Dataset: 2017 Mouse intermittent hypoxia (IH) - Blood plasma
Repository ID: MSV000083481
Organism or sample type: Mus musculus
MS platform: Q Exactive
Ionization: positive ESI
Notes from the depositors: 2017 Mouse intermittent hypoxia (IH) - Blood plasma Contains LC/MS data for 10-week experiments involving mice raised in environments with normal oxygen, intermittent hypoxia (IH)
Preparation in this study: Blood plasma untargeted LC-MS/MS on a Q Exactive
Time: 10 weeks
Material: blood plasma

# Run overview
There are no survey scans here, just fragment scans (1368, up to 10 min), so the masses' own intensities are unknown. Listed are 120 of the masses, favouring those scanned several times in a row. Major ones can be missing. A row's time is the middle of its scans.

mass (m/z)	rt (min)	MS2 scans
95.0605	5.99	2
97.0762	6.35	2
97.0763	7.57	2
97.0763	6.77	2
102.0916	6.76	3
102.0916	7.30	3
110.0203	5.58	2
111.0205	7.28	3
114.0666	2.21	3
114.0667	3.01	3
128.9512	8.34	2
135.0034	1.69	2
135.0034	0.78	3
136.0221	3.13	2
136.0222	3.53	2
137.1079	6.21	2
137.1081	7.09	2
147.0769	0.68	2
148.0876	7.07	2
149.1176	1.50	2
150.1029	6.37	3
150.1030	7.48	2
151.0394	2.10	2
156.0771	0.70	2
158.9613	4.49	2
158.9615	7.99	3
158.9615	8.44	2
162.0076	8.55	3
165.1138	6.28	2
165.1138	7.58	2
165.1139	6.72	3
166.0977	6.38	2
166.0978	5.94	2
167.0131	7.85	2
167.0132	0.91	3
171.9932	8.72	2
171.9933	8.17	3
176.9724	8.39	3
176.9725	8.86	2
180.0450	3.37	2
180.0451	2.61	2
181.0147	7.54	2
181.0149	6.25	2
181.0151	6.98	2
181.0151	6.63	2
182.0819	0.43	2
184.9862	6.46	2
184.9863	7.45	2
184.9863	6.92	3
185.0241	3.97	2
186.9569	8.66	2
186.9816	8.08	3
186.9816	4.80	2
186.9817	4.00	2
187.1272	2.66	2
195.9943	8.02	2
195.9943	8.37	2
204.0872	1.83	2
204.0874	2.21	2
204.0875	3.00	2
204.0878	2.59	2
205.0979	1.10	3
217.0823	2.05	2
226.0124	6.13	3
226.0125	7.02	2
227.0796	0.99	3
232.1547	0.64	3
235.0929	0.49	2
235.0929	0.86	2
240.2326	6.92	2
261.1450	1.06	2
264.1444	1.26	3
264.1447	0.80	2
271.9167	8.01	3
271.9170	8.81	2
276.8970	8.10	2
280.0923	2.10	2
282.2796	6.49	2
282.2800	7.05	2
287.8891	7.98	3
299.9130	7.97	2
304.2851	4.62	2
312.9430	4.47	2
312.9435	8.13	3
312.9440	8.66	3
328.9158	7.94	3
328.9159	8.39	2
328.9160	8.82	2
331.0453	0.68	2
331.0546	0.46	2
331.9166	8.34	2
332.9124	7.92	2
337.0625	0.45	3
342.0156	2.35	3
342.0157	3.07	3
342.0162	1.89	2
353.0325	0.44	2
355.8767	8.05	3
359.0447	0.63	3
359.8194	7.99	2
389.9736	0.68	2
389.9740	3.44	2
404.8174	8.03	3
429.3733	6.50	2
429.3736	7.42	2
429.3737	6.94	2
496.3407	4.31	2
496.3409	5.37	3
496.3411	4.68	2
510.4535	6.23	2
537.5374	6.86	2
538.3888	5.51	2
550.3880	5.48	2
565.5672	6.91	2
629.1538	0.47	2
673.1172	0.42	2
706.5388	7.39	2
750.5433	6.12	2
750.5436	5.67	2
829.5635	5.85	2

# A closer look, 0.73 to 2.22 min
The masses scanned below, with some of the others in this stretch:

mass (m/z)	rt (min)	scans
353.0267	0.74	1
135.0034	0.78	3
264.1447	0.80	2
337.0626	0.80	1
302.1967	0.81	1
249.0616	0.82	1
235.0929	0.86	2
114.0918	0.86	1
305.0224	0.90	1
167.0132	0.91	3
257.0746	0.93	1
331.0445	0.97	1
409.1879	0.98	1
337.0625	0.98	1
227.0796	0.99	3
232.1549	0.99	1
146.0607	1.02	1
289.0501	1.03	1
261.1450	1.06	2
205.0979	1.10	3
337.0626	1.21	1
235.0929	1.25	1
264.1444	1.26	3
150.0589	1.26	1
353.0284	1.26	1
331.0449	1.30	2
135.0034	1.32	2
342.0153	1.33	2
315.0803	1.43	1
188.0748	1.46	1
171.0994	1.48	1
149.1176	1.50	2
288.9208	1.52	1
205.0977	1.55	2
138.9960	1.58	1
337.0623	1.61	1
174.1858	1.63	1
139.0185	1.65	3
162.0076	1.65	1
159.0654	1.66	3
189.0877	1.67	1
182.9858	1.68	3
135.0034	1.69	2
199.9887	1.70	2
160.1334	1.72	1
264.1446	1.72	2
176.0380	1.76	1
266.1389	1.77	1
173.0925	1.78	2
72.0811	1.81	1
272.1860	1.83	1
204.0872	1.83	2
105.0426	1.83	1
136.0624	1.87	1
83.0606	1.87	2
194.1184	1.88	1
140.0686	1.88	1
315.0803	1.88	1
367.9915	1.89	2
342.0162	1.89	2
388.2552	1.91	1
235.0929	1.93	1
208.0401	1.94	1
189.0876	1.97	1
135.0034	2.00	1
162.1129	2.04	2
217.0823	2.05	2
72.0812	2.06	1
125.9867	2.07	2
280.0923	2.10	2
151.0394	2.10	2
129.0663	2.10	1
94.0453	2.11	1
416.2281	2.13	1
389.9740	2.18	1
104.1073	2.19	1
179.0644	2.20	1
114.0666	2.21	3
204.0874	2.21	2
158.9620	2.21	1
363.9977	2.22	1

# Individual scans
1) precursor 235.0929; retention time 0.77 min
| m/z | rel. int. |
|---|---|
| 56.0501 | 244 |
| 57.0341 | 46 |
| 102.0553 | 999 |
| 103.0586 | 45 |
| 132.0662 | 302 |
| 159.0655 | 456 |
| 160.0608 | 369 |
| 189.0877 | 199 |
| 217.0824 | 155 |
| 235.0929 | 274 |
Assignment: [M+H]+ of C8H14N2O6; best candidate, uncertain: Ethylenediaminetriacetic acid, O=C(O)CNCCN(CC(=O)O)CC(=O)O. Estimated probability 0.54. Class: Carboxylic acids and derivatives.
Candidates for C8H14N2O6 [M+H]+, with the chance of each:
  Ethylenediaminetriacetic acid, O=C(O)CNCCN(CC(=O)O)CC(=O)O, p=0.54
  none of these, p=0.46
Assigned peaks:
  235.0929 C8H15N2O6+ (precursor)
  217.0824 C8H13N2O5+ (H2O lost)
  189.0877 C7H13N2O4+ (CH2O2 lost)
  160.0608 C6H10NO4+ (C2H5NO2 lost)
  159.0655 C7H11O4+ (CH4N2O2 lost)
  132.0662 C5H10NO3+
  102.0553 C4H8NO2+
  57.0341 C3H5O+
  56.0501 C3H6N+

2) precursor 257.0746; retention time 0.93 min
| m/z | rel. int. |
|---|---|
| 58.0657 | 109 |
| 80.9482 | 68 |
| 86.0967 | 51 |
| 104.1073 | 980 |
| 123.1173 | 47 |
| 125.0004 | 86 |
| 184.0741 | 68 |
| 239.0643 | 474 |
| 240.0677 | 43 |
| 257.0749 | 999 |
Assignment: Elutes with scan 1, and together they fit one molecule, C8H14N2O6, as [M+H]+ there and [M+Na]+ here. [M+Na]+ of C8H14N2O6; best candidate, uncertain: Ethylenediaminetriacetic acid, O=C(O)CNCCN(CC(=O)O)CC(=O)O. Estimated probability 0.65. Class: Carboxylic acids and derivatives. This ion alone may not settle the call.
Assigned peaks:
  257.0749 C8H14N2NaO6+ (precursor)
  239.0643 C8H12N2NaO5+ (H2O lost)
  104.1073 C5H14NO+
  86.0967 C5H12N+
  58.0657 C3H8N+

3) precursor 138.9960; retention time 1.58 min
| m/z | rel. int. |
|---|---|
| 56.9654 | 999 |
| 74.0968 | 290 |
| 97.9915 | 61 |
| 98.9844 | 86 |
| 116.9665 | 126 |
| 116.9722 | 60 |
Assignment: Likely inorganic or metal-containing ion. Estimated probability 0.80.

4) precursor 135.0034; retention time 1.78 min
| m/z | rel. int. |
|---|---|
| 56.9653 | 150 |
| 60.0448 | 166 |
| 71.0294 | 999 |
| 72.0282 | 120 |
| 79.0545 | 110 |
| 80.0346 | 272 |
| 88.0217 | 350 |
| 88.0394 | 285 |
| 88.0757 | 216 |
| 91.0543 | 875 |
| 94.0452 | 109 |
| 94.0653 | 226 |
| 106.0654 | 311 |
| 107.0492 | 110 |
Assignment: Formula: undetermined. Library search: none.

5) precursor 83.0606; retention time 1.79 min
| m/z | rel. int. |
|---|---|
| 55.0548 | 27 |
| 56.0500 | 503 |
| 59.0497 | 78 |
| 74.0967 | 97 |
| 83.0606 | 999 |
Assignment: [M+H]+ of C4H6N2; best candidate, uncertain: Fomepizole, Cc1cn[nH]c1. Estimated probability 0.63. Class: Azoles.
Candidates for C4H6N2 [M+H]+, with the chance of each:
  Fomepizole, Cc1cn[nH]c1, p=0.63
  4-methylimidazole, Cc1cnc[nH]1, p=0.06
  none of these, p=0.31
Assigned peaks:
  83.0606 C4H7N2+ (precursor)
  56.0500 C3H6N+ (HCN lost)

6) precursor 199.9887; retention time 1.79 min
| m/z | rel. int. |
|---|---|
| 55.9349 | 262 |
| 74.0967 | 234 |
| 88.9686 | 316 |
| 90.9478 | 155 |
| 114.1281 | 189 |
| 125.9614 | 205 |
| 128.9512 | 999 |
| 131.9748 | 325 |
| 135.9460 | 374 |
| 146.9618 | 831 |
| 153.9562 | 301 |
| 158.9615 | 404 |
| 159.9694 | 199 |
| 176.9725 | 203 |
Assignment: Likely inorganic or metal-containing ion. Estimated probability 0.80.

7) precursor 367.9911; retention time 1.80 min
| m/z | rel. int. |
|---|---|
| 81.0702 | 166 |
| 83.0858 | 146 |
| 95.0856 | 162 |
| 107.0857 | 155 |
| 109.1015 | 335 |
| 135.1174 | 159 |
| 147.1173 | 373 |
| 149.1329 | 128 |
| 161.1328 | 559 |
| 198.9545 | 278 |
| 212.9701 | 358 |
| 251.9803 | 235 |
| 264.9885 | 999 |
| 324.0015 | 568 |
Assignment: Likely metal adduct ion. This scan alone may not settle the call. Estimated probability 0.74.

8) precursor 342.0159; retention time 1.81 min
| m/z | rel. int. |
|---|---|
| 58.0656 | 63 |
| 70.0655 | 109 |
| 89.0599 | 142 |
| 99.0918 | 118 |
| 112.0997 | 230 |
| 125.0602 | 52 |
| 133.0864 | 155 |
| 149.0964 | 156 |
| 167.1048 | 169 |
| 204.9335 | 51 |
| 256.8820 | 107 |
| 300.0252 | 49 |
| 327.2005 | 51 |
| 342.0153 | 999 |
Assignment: Fragments with one fitting formula: 125.0602 C7H9O2+, 99.0918 C5H11N2+, 89.0599 C4H9O2+, 70.0655 C4H8N+, 58.0656 C3H8N+. Possible markers: 89.0599 (polyethylene glycol unit), 70.0655 (proline immonium). Formula: undetermined. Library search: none.

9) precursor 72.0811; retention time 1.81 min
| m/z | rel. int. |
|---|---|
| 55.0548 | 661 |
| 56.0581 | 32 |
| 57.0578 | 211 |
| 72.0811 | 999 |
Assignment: Ion formula C4H10N+; adduct and structure open. Estimated probability 1.00.
Assigned peaks:
  72.0811 C4H10N+ (precursor)
  55.0548 C4H7+ (NH3 lost)

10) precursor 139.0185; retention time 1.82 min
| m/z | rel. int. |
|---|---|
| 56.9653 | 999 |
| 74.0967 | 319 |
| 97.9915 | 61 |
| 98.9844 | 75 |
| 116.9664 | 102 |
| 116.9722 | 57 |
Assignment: Likely inorganic or metal-containing ion. This scan alone may not settle the call. Estimated probability 0.78.

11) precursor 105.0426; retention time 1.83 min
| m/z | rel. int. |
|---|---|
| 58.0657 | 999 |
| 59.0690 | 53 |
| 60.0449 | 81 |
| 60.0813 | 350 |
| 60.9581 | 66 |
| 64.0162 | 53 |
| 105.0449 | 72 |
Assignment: Ion formula C4H6N2Na+; adduct and structure open. This ion alone may not settle the call.

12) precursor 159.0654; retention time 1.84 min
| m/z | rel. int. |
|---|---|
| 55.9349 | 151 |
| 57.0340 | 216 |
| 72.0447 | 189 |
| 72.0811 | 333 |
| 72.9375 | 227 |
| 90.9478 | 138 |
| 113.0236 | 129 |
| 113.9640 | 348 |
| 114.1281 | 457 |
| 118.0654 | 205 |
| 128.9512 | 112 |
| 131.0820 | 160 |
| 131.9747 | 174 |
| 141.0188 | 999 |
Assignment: Ion formula C7H11O4+; adduct and structure open. Possibly formed in the source. Much of the strong signal is not assigned to this ion.

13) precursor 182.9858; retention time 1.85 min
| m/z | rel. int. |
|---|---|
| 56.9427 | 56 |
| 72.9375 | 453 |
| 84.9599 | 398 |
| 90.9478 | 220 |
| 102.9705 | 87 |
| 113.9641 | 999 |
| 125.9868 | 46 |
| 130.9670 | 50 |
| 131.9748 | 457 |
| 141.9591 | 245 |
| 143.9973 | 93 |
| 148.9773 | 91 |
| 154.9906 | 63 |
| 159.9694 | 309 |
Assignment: Likely inorganic or metal-containing ion. Estimated probability 0.80.

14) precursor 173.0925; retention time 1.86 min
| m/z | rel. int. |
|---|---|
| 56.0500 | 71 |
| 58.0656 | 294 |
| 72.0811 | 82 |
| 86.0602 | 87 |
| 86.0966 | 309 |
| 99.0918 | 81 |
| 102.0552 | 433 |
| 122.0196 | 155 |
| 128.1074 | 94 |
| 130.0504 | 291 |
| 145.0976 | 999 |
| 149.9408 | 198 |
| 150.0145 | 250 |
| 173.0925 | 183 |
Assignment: Ion C7H13N2O3+, likely [M+H]+ of C7H12N2O3; structure open. Estimated probability 0.82. Class: Carboxylic acids and derivatives.
Candidates for C7H12N2O3 [M+H]+, with the chance of each:
  2-(4-methyl-2-oxopiperazin-1-yl)acetic acid, CN1CCN(CC(=O)O)C(=O)C1, p=0.09
  1,4-dimethyl-5-oxopiperazine-2-carboxylic acid, CN1CC(C(=O)O)N(C)CC1=O, p=0.04
  none of these, p=0.87
Assigned peaks:
  173.0925 C7H13N2O3+ (precursor)
  145.0976 C6H13N2O2+ (CO lost)
  130.0504 C5H8NO3+ (C2H5N lost)
  102.0552 C4H8NO2+ (C3H5NO lost)
  99.0918 C5H11N2+ (C2H2O3 lost)
  86.0966 C5H12N+ (C2HNO3 lost)
  86.0602 C4H8NO+ (C3H5NO2 lost)
  72.0811 C4H10N+
  58.0656 C3H8N+
  56.0500 C3H6N+

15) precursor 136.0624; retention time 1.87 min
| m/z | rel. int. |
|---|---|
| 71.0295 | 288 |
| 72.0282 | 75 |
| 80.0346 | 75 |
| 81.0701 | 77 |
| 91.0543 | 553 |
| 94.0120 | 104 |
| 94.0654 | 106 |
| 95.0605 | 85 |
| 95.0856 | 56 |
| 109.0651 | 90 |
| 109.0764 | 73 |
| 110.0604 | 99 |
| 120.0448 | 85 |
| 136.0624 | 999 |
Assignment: Tentative composition C5H6N5+.

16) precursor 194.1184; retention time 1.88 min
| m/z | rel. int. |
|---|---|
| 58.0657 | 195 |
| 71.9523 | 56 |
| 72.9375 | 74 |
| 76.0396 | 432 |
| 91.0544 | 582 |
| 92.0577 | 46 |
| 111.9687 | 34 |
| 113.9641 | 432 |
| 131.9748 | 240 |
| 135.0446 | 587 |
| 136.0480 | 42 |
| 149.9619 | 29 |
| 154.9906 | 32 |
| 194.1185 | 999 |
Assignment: Ion C11H16NO2+, likely [M+H]+ of C11H15NO2; structure open. This scan alone may not settle the call. Estimated probability 0.75.
Assigned peaks:
  194.1185 C11H16NO2+ (precursor)
  135.0446 C8H7O2+ (C3H9N lost)
  91.0544 C7H7+
  76.0396 C2H6NO2+
  58.0657 C3H8N+

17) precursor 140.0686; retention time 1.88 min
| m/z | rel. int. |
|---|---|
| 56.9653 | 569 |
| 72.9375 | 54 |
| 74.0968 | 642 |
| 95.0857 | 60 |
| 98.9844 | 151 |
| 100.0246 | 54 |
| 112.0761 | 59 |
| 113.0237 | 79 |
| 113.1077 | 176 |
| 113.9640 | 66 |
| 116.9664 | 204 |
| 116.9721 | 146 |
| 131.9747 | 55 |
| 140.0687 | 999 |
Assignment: Ion formula C5H11NNaO2+; adduct and structure open. This ion alone may not settle the call. Much of the strong signal is not assigned to this ion.

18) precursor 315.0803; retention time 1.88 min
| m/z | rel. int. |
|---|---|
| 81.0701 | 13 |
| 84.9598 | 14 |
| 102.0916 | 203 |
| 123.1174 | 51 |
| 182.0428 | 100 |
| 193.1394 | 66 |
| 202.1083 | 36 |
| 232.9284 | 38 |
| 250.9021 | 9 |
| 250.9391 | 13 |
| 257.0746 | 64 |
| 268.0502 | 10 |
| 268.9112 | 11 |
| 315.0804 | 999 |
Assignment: [M+Na]+ of C10H16N2O8, probably EDTA, O=C(O)CN(CCN(CC(=O)O)CC(=O)O)CC(=O)O. Estimated probability 0.85. Class: Carboxylic acids and derivatives.
Candidates for C10H16N2O8 [M+Na]+, with the chance of each:
  EDTA, O=C(O)CN(CCN(CC(=O)O)CC(=O)O)CC(=O)O, p=0.85
  O=CC(O)N(CCN(CC(=O)O)CC(=O)O)CC(=O)O, p=0.05
  none of these, p=0.10
Assigned peaks:
  315.0804 C10H16N2NaO8+ (precursor)
  257.0746 C8H14N2NaO6+ (C2H2O2 lost)
  202.1083 C9H16NO4+
  182.0428 C6H9NNaO4+
  102.0916 C5H12NO+
  81.0701 C6H9+

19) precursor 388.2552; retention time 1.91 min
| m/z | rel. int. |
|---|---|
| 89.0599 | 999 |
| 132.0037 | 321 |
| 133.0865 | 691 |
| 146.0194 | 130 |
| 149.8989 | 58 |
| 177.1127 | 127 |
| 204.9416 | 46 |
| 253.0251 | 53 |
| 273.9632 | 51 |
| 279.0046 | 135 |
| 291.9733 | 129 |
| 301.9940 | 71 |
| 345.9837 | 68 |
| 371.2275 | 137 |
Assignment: [M+NH4]+ of C16H34O9, probably Octaethylene glycol, OCCOCCOCCOCCOCCOCCOCCOCCO. Estimated probability 0.86. Class: Organooxygen compounds.
Candidates for C16H34O9 [M+NH4]+, with the chance of each:
  Octaethylene glycol, OCCOCCOCCOCCOCCOCCOCCOCCO, p=0.86
  none of these, p=0.14
Assigned peaks:
  371.2275 C16H35O9+ (NH3 lost)
  177.1127 C8H17O4+
  133.0865 C6H13O3+
  89.0599 C4H9O2+

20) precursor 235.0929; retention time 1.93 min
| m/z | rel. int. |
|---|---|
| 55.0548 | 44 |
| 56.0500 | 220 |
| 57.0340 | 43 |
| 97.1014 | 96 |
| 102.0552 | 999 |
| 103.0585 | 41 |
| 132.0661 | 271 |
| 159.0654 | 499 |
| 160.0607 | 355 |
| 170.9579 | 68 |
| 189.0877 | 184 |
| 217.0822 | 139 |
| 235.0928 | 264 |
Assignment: [M+H]+ of C8H14N2O6; best candidate, uncertain: Ethylenediaminetriacetic acid, O=C(O)CNCCN(CC(=O)O)CC(=O)O. Estimated probability 0.54. Class: Carboxylic acids and derivatives.
Candidates for C8H14N2O6 [M+H]+, with the chance of each:
  Ethylenediaminetriacetic acid, O=C(O)CNCCN(CC(=O)O)CC(=O)O, p=0.54
  none of these, p=0.46
Assigned peaks:
  235.0928 C8H15N2O6+ (precursor)
  217.0822 C8H13N2O5+ (H2O lost)
  189.0877 C7H13N2O4+ (CH2O2 lost)
  160.0607 C6H10NO4+ (C2H5NO2 lost)
  159.0654 C7H11O4+ (CH4N2O2 lost)
  132.0661 C5H10NO3+
  102.0552 C4H8NO2+
  97.1014 C7H13+
  57.0340 C3H5O+
  56.0500 C3H6N+
  55.0548 C4H7+

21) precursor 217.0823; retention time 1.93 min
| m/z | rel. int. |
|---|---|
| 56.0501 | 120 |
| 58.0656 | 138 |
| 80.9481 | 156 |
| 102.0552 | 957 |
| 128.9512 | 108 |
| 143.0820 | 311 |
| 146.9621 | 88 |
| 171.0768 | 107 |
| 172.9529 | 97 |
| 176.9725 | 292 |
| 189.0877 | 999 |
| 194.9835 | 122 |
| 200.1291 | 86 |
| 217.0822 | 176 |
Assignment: Ion C8H13N2O5+, likely [M+H]+ of C8H12N2O5; structure open. Estimated probability 0.82. Class: Carboxylic acids and derivatives.
Candidates, with the chance of each:
  2-[4-(carboxymethyl)-3-oxopiperazin-1-yl]acetic acid, O=C(O)CN1CCN(CC(=O)O)C(=O)C1 as [M+H]+, p=0.19
  Ethylenediaminetriacetic acid, O=C(O)CNCCN(CC(=O)O)CC(=O)O as [M+H-H2O]+, p=0.07
  none of these, p=0.74
Assigned peaks:
  217.0822 C8H13N2O5+ (precursor)
  189.0877 C7H13N2O4+ (CO lost)
  171.0768 C7H11N2O3+ (CH2O2 lost)
  143.0820 C6H11N2O2+ (C2H2O3 lost)
  102.0552 C4H8NO2+
  58.0656 C3H8N+
  56.0501 C3H6N+

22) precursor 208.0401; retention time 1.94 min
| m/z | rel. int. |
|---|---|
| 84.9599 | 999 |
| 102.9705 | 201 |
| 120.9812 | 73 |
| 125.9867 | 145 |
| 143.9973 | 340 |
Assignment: Reads as calcium adduct ion (CaC7H10N3O2+). Estimated probability 0.80.

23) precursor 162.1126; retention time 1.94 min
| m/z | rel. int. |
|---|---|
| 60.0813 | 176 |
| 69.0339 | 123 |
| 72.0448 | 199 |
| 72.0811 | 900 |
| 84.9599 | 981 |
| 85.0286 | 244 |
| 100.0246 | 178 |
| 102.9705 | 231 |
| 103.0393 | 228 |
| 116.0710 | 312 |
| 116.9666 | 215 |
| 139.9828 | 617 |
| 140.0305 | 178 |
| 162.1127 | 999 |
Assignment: Ion formula C7H16NO3+; adduct and structure open.

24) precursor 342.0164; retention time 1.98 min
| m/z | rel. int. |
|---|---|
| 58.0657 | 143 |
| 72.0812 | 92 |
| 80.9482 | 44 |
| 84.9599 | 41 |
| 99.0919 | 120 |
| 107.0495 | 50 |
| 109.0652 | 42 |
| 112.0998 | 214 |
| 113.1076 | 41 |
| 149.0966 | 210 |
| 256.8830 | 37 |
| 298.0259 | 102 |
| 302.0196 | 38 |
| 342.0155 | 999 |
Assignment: Mass differences fit CO2 to 298.0259. Fragments with one fitting formula: 113.1076 C6H13N2+, 99.0919 C5H11N2+, 72.0812 C4H10N+, 58.0657 C3H8N+. Formula: undetermined. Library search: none.

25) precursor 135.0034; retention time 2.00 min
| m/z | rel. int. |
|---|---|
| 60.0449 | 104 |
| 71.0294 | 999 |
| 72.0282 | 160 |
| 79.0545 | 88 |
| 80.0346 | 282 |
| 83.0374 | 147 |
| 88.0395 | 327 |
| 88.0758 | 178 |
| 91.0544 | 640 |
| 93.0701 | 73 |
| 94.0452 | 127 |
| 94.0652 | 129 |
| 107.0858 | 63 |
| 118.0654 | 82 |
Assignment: Formula: undetermined. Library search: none.

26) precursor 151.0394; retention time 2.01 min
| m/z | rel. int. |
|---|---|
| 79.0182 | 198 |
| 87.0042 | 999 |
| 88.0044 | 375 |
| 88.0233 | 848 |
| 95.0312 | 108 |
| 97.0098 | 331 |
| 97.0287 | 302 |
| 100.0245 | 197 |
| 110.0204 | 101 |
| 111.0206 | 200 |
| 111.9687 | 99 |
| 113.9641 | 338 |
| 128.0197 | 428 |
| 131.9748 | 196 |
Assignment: Fragments with one fitting formula: 79.0182 C5H3O+. Formula: undetermined. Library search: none.

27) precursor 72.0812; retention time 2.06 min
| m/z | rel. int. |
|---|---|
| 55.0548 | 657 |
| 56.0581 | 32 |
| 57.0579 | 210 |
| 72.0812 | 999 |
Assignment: Tentative composition C4H10N+. Estimated probability 0.87.
Assigned peaks:
  72.0812 C4H10N+ (precursor)
  55.0548 C4H7+ (NH3 lost)

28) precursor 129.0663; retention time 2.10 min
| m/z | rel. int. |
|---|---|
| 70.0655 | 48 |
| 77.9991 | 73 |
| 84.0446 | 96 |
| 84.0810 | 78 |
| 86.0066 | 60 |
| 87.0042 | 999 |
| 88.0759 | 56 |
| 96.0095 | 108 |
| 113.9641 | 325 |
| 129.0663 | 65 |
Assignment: Ion formula C5H9N2O2+; adduct and structure open. This ion alone may not settle the call. Much of the strong signal is not assigned to this ion.

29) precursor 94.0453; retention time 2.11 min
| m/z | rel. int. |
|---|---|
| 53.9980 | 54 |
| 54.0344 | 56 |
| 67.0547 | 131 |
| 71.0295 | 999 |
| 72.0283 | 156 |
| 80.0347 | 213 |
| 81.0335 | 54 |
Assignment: Formula: undetermined. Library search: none.

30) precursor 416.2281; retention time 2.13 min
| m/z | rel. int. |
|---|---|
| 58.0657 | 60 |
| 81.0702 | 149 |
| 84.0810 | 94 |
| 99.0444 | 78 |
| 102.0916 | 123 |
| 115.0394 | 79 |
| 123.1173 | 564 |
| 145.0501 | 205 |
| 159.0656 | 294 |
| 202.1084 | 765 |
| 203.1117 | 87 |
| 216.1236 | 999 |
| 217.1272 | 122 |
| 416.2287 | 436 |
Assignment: Ion C20H34NO8+, likely [M+H]+ of C20H33NO8; structure open. Estimated probability 0.97.
Candidates for C20H33NO8 [M+H]+, with the chance of each:
  COC(=O)CCC(=O)OCCN1C(C)(C)CC(OC(=O)CCC(=O)O)CC1(C)C (in silico), p=0.17
  none of these, p=0.83
Assigned peaks:
  416.2287 C20H34NO8+ (precursor)
  216.1236 C10H18NO4+
  202.1084 C9H16NO4+
  159.0656 C7H11O4+
  145.0501 C6H9O4+
  123.1173 C9H15+
  115.0394 C5H7O3+
  102.0916 C5H12NO+
  99.0444 C5H7O2+
  84.0810 C5H10N+
  81.0702 C6H9+
  58.0657 C3H8N+

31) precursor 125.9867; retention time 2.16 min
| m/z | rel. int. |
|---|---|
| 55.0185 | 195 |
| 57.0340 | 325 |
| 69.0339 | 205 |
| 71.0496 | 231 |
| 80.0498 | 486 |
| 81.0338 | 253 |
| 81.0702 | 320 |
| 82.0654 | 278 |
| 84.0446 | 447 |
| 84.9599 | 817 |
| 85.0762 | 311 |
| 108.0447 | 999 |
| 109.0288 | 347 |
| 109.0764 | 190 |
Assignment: Formula: undetermined. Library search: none.

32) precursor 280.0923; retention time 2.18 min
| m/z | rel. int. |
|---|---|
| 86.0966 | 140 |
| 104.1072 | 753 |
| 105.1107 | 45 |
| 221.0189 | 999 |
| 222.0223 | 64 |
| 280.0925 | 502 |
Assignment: Best structure, with high confidence: Glycero-3-phosphocholine, C[N+](C)(C)CCOP(=O)([O-])OCC(O)CO (C8H20NO6P, [M+Na]+). Estimated probability 0.97. Class: Glycerophospholipids.
Candidates for C8H20NO6P [M+Na]+, with the chance of each:
  Glycero-3-phosphocholine, C[N+](C)(C)CCOP(=O)([O-])OCC(O)CO, p=0.97
  none of these, p=0.03
Assigned peaks:
  280.0925 C8H20NNaO6P+ (precursor)
  221.0189 C5H11NaO6P+ (C3H9N lost)
  104.1072 C5H14NO+ choline
  86.0966 C5H12N+

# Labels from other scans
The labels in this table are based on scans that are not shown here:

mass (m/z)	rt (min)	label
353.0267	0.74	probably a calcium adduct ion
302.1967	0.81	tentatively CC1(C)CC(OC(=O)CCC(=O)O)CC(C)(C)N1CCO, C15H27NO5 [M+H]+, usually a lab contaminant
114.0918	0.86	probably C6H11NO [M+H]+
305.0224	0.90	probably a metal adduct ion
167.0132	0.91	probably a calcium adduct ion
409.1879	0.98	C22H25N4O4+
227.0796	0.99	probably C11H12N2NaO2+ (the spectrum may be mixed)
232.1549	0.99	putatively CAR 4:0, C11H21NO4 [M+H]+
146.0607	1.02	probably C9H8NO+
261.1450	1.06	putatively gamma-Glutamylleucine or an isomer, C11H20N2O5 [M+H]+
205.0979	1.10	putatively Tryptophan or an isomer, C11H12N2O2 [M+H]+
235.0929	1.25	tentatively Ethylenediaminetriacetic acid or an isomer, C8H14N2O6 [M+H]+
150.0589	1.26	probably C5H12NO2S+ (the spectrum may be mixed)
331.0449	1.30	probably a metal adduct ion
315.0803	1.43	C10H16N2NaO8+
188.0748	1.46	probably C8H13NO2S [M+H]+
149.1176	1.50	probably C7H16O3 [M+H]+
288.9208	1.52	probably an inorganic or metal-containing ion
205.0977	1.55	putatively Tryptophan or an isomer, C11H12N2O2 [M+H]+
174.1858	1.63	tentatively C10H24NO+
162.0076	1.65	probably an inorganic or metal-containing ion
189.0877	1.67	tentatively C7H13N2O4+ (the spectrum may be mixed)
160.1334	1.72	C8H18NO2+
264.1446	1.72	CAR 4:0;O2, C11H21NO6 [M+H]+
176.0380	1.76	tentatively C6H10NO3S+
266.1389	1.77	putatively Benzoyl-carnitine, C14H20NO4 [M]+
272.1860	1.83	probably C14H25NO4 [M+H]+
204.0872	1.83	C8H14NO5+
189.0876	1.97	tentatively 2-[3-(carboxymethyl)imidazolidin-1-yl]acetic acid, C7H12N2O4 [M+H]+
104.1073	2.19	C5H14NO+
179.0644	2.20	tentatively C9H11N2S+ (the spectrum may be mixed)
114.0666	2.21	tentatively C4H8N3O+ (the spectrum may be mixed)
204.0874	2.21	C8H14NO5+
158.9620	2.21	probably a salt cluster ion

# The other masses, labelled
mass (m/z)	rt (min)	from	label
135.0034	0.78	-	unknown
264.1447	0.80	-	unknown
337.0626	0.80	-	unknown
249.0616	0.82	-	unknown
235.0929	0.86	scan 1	tentatively Ethylenediaminetriacetic acid, C8H14N2O6 [M+H]+
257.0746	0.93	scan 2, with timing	probably [M+Na]+ of the molecule that gives 235.0929 (tentatively Ethylenediaminetriacetic acid)
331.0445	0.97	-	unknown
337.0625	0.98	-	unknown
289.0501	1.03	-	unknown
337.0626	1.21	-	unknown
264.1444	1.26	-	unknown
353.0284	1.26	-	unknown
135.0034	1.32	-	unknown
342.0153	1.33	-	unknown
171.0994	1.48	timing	probably [M+Na]+ of the molecule that gives 149.1176 (C7H16O3)
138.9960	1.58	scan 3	probably an inorganic or metal-containing ion
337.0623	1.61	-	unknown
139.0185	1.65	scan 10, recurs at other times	probably an inorganic or metal-containing ion (perhaps background, or a peak's tail)
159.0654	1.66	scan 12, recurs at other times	probably C7H11O4+ (the spectrum may be mixed) (perhaps background, or a peak's tail)
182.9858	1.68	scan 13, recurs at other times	probably an inorganic or metal-containing ion (perhaps background, or a peak's tail)
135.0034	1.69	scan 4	unknown
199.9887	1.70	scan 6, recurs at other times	probably an inorganic or metal-containing ion (perhaps background, or a peak's tail)
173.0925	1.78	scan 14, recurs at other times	probably C7H12N2O3 [M+H]+ (perhaps background, or a peak's tail)
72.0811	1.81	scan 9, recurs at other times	C4H10N+ (perhaps background, or a peak's tail)
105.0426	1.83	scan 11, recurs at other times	probably C4H6N2Na+ (perhaps background, or a peak's tail)
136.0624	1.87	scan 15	tentatively C5H6N5+
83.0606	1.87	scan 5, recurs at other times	tentatively Fomepizole, C4H6N2 [M+H]+ (perhaps background, or a peak's tail)
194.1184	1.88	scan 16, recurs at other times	probably C11H15NO2 [M+H]+ (perhaps background, or a peak's tail)
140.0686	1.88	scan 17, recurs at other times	probably C5H11NNaO2+ (the spectrum may be mixed) (perhaps background, or a peak's tail)
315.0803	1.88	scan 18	likely EDTA, C10H16N2O8 [M+Na]+, usually a lab contaminant
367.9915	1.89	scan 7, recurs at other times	probably a metal adduct ion (perhaps background, or a peak's tail)
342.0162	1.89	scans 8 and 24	unknown
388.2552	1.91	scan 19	likely Octaethylene glycol, C16H34O9 [M+NH4]+, usually a lab contaminant
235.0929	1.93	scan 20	tentatively Ethylenediaminetriacetic acid, C8H14N2O6 [M+H]+
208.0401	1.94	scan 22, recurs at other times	probably a calcium adduct ion (perhaps background, or a peak's tail)
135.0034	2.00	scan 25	unknown
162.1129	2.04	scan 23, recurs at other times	probably C7H16NO3+ (perhaps background, or a peak's tail)
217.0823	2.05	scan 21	probably C8H12N2O5 [M+H]+
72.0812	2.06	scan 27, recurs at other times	tentatively C4H10N+ (perhaps background, or a peak's tail)
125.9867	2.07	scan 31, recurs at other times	unknown (perhaps background, or a peak's tail)
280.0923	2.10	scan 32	Glycero-3-phosphocholine, C8H20NO6P [M+Na]+
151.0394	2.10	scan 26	unknown
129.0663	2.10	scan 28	probably C5H9N2O2+ (the spectrum may be mixed)
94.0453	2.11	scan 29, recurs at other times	unknown (perhaps background, or a peak's tail)
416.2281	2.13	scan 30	probably C20H33NO8 [M+H]+
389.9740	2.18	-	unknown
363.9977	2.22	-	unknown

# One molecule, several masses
- At 0.86 min, 2 masses probably come from one molecule, tentatively Ethylenediaminetriacetic acid (C8H14N2O6): 235.0929 [M+H]+ and 257.0746 [M+Na]+.
- At 1.50 min, 2 masses probably come from one molecule, C7H16O3: 149.1176 [M+H]+ and 171.0994 [M+Na]+.